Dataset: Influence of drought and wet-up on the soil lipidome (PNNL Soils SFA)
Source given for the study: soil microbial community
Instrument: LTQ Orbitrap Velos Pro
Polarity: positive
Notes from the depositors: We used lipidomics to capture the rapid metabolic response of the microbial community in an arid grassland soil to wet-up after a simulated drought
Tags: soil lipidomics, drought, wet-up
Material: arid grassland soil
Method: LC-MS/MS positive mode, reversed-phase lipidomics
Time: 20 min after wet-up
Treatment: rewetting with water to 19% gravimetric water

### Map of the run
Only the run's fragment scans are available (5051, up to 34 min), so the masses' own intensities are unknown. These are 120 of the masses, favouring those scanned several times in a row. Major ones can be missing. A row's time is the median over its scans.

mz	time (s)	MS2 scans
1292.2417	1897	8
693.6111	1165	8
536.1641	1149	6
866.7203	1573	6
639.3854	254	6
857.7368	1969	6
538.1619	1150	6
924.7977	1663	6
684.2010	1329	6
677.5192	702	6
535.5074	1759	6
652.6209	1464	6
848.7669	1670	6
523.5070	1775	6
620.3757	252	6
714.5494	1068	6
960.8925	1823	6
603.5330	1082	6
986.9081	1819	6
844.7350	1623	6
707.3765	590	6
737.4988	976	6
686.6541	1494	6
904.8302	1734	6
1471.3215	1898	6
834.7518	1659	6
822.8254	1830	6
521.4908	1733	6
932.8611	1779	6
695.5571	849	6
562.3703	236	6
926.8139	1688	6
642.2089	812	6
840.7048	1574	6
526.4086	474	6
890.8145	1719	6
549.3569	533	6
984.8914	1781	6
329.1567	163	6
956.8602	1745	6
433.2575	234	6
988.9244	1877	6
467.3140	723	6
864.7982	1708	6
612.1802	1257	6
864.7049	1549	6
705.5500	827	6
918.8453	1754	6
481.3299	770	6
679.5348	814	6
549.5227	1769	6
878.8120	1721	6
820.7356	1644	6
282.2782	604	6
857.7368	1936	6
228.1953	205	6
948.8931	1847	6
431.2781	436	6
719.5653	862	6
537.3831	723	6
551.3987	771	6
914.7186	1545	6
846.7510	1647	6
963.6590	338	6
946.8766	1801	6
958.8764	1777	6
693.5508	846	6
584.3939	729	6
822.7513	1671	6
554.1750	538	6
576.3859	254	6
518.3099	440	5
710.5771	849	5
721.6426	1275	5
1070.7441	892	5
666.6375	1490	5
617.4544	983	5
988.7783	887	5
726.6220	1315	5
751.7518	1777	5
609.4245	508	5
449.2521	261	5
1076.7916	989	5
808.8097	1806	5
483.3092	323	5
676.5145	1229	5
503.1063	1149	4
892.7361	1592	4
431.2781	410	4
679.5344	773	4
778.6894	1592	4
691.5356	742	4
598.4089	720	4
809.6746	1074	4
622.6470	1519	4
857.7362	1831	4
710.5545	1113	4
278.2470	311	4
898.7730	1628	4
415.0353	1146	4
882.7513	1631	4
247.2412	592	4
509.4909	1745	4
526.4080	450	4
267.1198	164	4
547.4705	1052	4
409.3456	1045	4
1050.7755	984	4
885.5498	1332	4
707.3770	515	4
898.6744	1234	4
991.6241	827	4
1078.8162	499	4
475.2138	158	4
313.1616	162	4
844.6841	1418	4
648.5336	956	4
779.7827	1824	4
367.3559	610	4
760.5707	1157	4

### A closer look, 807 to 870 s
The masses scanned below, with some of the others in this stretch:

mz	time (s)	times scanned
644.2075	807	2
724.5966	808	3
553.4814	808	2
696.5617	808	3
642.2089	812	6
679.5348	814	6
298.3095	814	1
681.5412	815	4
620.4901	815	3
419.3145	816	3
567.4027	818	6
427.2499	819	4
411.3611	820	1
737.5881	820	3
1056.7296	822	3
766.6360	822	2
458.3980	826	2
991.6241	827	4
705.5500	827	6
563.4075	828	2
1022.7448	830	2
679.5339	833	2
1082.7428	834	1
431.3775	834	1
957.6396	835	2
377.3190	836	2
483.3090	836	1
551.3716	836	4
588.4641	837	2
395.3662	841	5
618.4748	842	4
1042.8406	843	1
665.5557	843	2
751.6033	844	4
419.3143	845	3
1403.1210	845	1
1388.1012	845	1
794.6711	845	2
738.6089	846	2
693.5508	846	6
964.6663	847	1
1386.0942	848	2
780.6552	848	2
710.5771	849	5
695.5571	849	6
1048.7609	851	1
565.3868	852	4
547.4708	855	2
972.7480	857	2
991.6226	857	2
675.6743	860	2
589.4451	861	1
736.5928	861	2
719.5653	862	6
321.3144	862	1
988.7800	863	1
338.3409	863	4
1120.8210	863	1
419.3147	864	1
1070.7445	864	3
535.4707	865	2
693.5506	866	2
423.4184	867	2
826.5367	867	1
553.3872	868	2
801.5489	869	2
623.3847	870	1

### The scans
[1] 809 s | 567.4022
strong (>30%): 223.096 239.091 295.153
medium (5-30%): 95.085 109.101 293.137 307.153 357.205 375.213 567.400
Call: Tentatively Furoadhyperforin B, CCC(C)C(=O)C12C(=O)C3=C(OC(C(C)(C)O)C3)C(CC=C(C)C)(CC(CC=C(C)C)C1(C)CCC=C(C)C)C2=O or a related isomer (C36H54O5, [M+H]+). Class: Prenol lipids.
Peaks: 95.085 C7H11+; 109.101 C8H13+; 223.096 C12H15O4+; 239.091 C12H15O5+; 293.137 C16H21O5+; 295.153 C16H23O5+; 307.153 C17H23O5+; 357.205 C22H29O4+; 567.400 C36H55O5+ precursor

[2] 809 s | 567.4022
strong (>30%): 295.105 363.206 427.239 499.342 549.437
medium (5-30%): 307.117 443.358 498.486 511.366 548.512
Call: Ion formula C36H55O5+; adduct and structure open. A better scan would help confirm this. Some main peaks are unassigned, so the spectrum may be mixed.

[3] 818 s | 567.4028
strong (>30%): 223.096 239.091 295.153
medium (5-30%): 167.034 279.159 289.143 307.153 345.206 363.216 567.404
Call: Tentatively Furoadhyperforin B, CCC(C)C(=O)C12C(=O)C3=C(OC(C(C)(C)O)C3)C(CC=C(C)C)(CC(CC=C(C)C)C1(C)CCC=C(C)C)C2=O or a related isomer (C36H54O5, [M+H]+). Class: Prenol lipids.
Peaks: 167.034 C8H7O4+; 223.096 C12H15O4+; 239.091 C12H15O5+; 279.159 C16H23O4+; 289.143 C17H21O4+; 295.153 C16H23O5+; 307.153 C17H23O5+; 345.206 C21H29O4+; 363.216 C21H31O5+; 567.404 C36H55O5+ precursor

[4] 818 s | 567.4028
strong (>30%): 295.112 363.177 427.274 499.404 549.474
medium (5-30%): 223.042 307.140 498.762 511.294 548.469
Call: Ion formula C36H55O5+; adduct and structure open. A better scan would help confirm this. Some main peaks are unassigned, so the spectrum may be mixed.

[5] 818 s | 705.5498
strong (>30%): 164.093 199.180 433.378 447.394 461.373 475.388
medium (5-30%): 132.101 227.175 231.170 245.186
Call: Low-mass fragments fit 164.093 C7H10N5+, 132.101 C6H14NO2+. Formula: undetermined. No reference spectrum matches.

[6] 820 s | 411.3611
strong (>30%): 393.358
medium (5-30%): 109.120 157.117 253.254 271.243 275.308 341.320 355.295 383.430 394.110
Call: Ion formula probably C29H47O+. A better scan would help confirm this. Some main peaks are unassigned, so the spectrum may be mixed.

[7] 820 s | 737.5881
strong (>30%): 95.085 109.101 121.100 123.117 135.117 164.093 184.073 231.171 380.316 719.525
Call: Low-mass fragments fit 164.093 C7H10N5+, 135.117 C10H15+, 123.117 C9H15+, 121.100 C9H13+, 109.101 C8H13+, 95.085 C7H11+. Formula: undetermined. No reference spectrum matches.

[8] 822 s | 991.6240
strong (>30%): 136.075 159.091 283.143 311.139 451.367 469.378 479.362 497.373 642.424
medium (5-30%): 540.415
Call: Low-mass fragments fit 159.091 C10H11N2+, 136.075 C8H10NO+. Commonly read as 159.091 (tryptophan immonium), 136.075 (tyrosine immonium), though other structures fit. Formula: undetermined. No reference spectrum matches.

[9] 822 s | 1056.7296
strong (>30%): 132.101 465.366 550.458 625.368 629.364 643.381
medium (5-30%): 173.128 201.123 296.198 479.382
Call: Low-mass fragments fit 173.128 C8H17N2O2+, 132.101 C6H14NO2+. Formula: undetermined. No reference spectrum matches.

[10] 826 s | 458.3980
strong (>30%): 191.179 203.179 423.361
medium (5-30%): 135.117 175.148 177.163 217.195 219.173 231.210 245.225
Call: C30H52NO2+; most likely C30H48O2 as [M+NH4]+. No structure assigned. Class: Prenol lipids.
Peaks: 135.117 C10H15+; 175.148 C13H19+; 177.163 C13H21+; 191.179 C14H23+; 203.179 C15H23+; 217.195 C16H25+; 219.173 C15H23O+; 231.210 C17H27+; 245.225 C18H29+; 423.361 C30H47O+

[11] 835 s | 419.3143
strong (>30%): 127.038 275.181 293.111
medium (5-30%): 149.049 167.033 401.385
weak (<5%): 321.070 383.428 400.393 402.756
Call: Ion formula probably C26H43O4+. A better scan would help confirm this. Some main peaks are unassigned, so the spectrum may be mixed.

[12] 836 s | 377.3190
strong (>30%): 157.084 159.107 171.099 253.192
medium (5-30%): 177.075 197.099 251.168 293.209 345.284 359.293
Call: Ion formula C28H41+; adduct and structure open. A better scan would help confirm this. Some main peaks are unassigned, so the spectrum may be mixed.

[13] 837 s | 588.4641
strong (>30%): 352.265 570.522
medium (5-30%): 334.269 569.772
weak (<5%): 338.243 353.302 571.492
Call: Ion formula C33H66NO5S+; adduct and structure open. A better scan would help confirm this.

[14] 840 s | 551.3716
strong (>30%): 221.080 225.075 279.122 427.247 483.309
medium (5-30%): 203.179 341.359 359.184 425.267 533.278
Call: Ion formula probably C35H51O5+. Class: Prenol lipids.
Ranked candidates for C35H50O5 [M+H]+: CC(C)=CCCC1(C)C(CC=C(C)C)CC2(CC=C(C)C)C(=O)C1(C(=O)C(C)C)C(=O)C1=C2OC(C)(C)C2OC12 (in silico) 6%; CC(C)=CCCC(C)=CCC12CC3C(C4OC4(C)C)C(CC=C(C)C)(C1=O)C(=O)C(C(=O)C(C)C)(C2=O)C3(C)C 4%; none of these 90%
Peaks: 203.179 C15H23+; 221.080 C12H13O4+; 225.075 C11H13O5+; 279.122 C15H19O5+; 359.184 C21H27O5+; 425.267 C27H37O4+; 427.247 C26H35O5+; 483.309 C30H43O5+

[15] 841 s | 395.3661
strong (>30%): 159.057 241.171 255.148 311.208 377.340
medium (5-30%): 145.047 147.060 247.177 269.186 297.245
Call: Ion formula probably C29H47+. A better scan would help confirm this. Some main peaks are unassigned, so the spectrum may be mixed.

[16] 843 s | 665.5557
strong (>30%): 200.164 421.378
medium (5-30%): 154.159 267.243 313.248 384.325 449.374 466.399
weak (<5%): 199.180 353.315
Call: Low-mass fragments fit 154.159 C10H20N+. Candidate ion formulas, none certain: C38H73N4O5+ 0.14. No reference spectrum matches.

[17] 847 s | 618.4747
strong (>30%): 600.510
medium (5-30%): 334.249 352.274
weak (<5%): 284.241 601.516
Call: Ion formula C34H68NO6S+; adduct and structure open. A better scan would help confirm this. Some main peaks are unassigned, so the spectrum may be mixed.

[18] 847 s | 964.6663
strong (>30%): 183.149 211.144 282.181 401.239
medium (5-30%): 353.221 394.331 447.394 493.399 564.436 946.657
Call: [M+H]+ of C50H89N7O11; probably Peptidolipin NA, CCCCCCCCCCCCCCCCCC1CC(=O)NC(C(C)O)C(=O)NC(C(C)C)C(=O)NC(C)C(=O)N2CCCC2C(=O)NC(C(C)CC)C(=O)NC(C)C(=O)NC(C(C)O)C(=O)O1 or a near isomer. Class: Peptidomimetics.
Peaks: 183.149 C10H19N2O+; 211.144 C11H19N2O2+; 282.181 C14H24N3O3+; 353.221 C22H29N2O2+; 394.331 C24H44NO3+; 401.239 C18H33N4O6+; 447.394 C28H51N2O2+; 946.657 C50H88N7O10+

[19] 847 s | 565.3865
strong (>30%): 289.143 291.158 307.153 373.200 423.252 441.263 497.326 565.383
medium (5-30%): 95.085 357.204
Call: C36H53O5+; most likely C36H52O5 as [M+H]+. No structure assigned. Class: Prenol lipids.
Peaks: 95.085 C7H11+; 289.143 C17H21O4+; 291.158 C17H23O4+; 307.153 C17H23O5+; 357.204 C22H29O4+; 373.200 C22H29O5+; 423.252 C27H35O4+; 441.263 C27H37O5+; 497.326 C31H45O5+; 565.383 C36H53O5+ precursor

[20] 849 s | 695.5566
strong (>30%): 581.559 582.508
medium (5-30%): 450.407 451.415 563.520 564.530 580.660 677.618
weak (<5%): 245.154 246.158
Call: Likely inorganic or metal-containing ion.

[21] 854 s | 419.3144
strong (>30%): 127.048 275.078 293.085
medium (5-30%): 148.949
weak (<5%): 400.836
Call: Ion formula probably C26H43O4+. Some main peaks are unassigned, so the spectrum may be mixed.

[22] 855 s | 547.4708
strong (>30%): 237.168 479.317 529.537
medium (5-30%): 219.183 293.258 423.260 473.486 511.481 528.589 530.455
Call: Ion formula C35H63O4+; adduct and structure open. A better scan would help confirm this. Some main peaks are unassigned, so the spectrum may be mixed.

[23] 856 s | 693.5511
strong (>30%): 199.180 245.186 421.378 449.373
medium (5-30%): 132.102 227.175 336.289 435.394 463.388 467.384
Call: Low-mass fragments fit 132.102 C6H14NO2+. Candidate ion formulas, none certain: C37H78N2O7P+ 0.22. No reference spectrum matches.

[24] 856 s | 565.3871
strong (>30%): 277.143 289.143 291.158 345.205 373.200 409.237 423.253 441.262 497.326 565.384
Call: Ion formula C36H53O5+; adduct and structure open. Class: Prenol lipids.
Peaks: 277.143 C16H21O4+; 289.143 C17H21O4+; 291.158 C17H23O4+; 345.205 C21H29O4+; 373.200 C22H29O5+; 409.237 C26H33O4+; 423.253 C27H35O4+; 441.262 C27H37O5+; 497.326 C31H45O5+; 565.384 C36H53O5+ precursor

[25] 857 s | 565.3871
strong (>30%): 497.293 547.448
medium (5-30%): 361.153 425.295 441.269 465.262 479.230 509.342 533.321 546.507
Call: Ion formula C36H53O5+; adduct and structure open. A better scan would help confirm this. Some main peaks are unassigned, so the spectrum may be mixed.

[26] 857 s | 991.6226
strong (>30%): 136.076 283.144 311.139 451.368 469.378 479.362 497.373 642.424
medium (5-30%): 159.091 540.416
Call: Low-mass fragments fit 159.091 C10H11N2+, 136.076 C8H10NO+. Commonly read as 159.091 (tryptophan immonium), 136.076 (tyrosine immonium), though other structures fit. Formula: undetermined. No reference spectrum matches.

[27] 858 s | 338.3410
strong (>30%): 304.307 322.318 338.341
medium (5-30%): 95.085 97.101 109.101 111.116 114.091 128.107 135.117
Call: Ion formula C22H44NO+; adduct and structure open.
Peaks: 95.085 C7H11+; 97.101 C7H13+; 109.101 C8H13+; 111.116 C8H15+; 114.091 C6H12NO+; 128.107 C7H14NO+; 135.117 C10H15+; 338.341 C22H44NO+ precursor

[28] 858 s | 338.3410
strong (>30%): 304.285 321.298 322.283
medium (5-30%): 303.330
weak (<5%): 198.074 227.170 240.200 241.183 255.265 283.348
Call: Ion formula probably C22H44NO+. A better scan would help confirm this. Some main peaks are unassigned, so the spectrum may be mixed.

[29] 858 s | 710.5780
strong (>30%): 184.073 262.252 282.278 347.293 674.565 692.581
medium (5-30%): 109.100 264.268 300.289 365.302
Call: Low-mass fragments fit 109.100 C8H13+. Formula: undetermined. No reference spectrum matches.

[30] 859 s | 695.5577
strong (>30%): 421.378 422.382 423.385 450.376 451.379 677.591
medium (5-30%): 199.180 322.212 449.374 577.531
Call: Likely inorganic or metal-containing ion. A better scan would help confirm this.

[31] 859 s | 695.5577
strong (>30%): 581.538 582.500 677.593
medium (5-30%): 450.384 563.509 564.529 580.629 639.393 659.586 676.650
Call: Likely inorganic or metal-containing ion.

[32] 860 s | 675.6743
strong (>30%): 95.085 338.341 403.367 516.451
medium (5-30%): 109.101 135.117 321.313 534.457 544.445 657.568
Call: Ion formula probably C44H87N2O2+. This ion alone may not settle the call.

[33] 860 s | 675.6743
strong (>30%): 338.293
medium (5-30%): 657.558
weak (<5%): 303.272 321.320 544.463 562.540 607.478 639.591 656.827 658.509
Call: Likely the lipid FA 22:1 amide (C22H43NO, [2M+H]+). This ion alone may not settle the call.

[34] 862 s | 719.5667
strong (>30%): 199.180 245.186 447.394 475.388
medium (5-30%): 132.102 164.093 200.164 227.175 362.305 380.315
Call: Candidate ion formulas, none certain: C39H80N2O7P+ 0.69. The first would be C39H79N2O7P as [M+H]+. If C39H80N2O7P+: fragments: 475.388 C27H56O4P+, 447.394 C26H56O3P+, 380.315 C23H42NO3+, 362.305 C23H40NO2+, 245.186 C12H25N2O3+, 227.175 C12H23N2O2+, 200.164 C11H22NO2+, 199.180 C11H23N2O+, 132.102 C6H14NO2+. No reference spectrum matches.

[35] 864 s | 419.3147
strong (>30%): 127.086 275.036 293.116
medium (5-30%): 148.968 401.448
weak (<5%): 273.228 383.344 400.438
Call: Ion formula probably C26H43O4+. A better scan would help confirm this. Some main peaks are unassigned, so the spectrum may be mixed.

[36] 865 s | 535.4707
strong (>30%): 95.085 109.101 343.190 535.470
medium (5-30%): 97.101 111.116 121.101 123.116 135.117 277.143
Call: Low-mass fragments fit 135.117 C10H15+, 123.116 C9H15+, 121.101 C9H13+, 111.116 C8H15+, 109.101 C8H13+, 97.101 C7H13+, 95.085 C7H11+. Formula: undetermined. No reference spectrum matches.

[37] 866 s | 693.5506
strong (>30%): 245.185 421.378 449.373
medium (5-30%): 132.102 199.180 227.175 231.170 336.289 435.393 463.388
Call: Low-mass fragments fit 132.102 C6H14NO2+. Candidate ion formulas, none certain: C37H78N2O7P+ 0.30. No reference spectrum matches.

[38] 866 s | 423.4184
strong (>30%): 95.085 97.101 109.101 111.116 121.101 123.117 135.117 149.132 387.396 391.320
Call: Low-mass fragments fit 149.132 C11H17+, 135.117 C10H15+, 123.117 C9H15+, 121.101 C9H13+, 111.116 C8H15+, 109.101 C8H13+, 97.101 C7H13+, 95.085 C7H11+. Formula: undetermined. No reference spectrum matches.

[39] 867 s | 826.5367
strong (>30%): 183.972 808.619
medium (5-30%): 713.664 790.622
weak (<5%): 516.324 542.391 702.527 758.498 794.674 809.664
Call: Ion formula probably C48H77NO8P+. A better scan would help confirm this. Some main peaks are unassigned, so the spectrum may be mixed.

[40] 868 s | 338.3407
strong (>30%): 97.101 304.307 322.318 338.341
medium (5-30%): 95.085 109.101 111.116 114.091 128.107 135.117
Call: Elutes with scan 33, and the two masses fit one molecule, C22H43NO, as [2M+H]+ there and [M+H]+ here. The ion is then C22H44NO+.

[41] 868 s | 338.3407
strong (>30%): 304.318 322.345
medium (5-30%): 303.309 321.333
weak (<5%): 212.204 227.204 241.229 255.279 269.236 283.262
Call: Elutes with scan 33, and together they fit one molecule, C22H43NO, as [2M+H]+ there and [M+H]+ here. So this ion is probably C22H44NO+.

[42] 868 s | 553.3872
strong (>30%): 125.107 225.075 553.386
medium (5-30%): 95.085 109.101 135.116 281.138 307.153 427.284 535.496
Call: C35H53O5+; most likely C35H52O5 as [M+H]+. No structure assigned.
Peaks: 95.085 C7H11+; 109.101 C8H13+; 135.116 C10H15+; 225.075 C11H13O5+; 281.138 C15H21O5+; 307.153 C17H23O5+; 427.284 C27H39O4+; 553.386 C35H53O5+ precursor

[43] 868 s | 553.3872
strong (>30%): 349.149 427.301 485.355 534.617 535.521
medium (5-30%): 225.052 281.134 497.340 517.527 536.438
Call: Ion formula probably C35H53O5+. A better scan would help confirm this. Some main peaks are unassigned, so the spectrum may be mixed.

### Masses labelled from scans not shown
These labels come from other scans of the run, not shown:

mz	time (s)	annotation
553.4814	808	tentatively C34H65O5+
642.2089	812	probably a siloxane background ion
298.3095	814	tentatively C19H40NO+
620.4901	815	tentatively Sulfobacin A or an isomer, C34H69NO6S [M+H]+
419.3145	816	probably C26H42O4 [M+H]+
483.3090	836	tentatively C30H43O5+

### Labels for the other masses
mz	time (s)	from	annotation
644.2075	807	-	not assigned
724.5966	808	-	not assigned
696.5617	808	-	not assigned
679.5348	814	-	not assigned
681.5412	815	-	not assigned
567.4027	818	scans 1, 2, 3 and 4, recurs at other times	tentatively Furoadhyperforin B or an isomer, C36H54O5 [M+H]+ (perhaps background, or a peak's tail)
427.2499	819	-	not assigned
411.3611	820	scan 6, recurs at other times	tentatively C29H47O+ (the spectrum may be mixed) (perhaps background, or a peak's tail)
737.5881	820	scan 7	not assigned
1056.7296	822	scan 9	not assigned
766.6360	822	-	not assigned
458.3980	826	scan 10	probably C30H48O2 [M+NH4]+
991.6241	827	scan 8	not assigned
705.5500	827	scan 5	not assigned
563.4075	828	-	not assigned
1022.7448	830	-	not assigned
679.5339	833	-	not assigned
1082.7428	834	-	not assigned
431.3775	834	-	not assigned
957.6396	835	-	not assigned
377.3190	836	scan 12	probably C28H41+ (the spectrum may be mixed)
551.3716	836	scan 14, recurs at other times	tentatively C35H51O5+ (perhaps background, or a peak's tail)
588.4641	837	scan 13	probably C33H66NO5S+
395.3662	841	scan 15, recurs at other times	tentatively C29H47+ (the spectrum may be mixed) (perhaps background, or a peak's tail)
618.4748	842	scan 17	probably C34H68NO6S+ (the spectrum may be mixed)
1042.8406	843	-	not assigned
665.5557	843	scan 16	not assigned
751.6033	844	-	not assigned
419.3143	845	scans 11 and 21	tentatively C26H43O4+ (the spectrum may be mixed)
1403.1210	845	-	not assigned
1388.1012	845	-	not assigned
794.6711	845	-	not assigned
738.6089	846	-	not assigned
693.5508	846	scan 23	not assigned
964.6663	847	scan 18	likely Peptidolipin NA or an isomer, C50H89N7O11 [M+H]+
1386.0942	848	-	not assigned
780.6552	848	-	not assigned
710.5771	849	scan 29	not assigned
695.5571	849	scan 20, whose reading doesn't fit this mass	not assigned
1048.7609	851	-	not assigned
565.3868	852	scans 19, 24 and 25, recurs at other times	probably C36H52O5 [M+H]+ (perhaps background, or a peak's tail)
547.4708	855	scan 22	probably C35H63O4+ (the spectrum may be mixed)
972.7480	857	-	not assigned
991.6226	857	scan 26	not assigned
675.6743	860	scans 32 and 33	likely FA 22:1 amide, C22H43NO [2M+H]+, usually a lab contaminant
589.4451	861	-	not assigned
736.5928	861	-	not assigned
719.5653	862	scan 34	not assigned
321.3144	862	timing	probably [M+H-NH3]+ of the molecule that gives 675.6743 (likely FA 22:1 amide), usually a lab contaminant
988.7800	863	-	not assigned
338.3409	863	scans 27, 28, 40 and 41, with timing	probably [M+H]+ of the molecule that gives 675.6743 (likely FA 22:1 amide), usually a lab contaminant
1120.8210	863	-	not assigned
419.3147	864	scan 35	tentatively C26H43O4+ (the spectrum may be mixed)
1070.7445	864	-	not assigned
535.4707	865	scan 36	not assigned
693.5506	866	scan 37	not assigned
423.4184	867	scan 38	not assigned
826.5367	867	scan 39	tentatively C48H77NO8P+ (the spectrum may be mixed)
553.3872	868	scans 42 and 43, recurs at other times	probably C35H52O5 [M+H]+ (perhaps background, or a peak's tail)
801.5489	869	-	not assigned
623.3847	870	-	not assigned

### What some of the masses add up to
- At 860 s, 3 masses probably come from one molecule, likely FA 22:1 amide (C22H43NO), usually a lab contaminant: 675.6743 [2M+H]+, 338.3409 [M+H]+ and 321.3144 [M+H-NH3]+.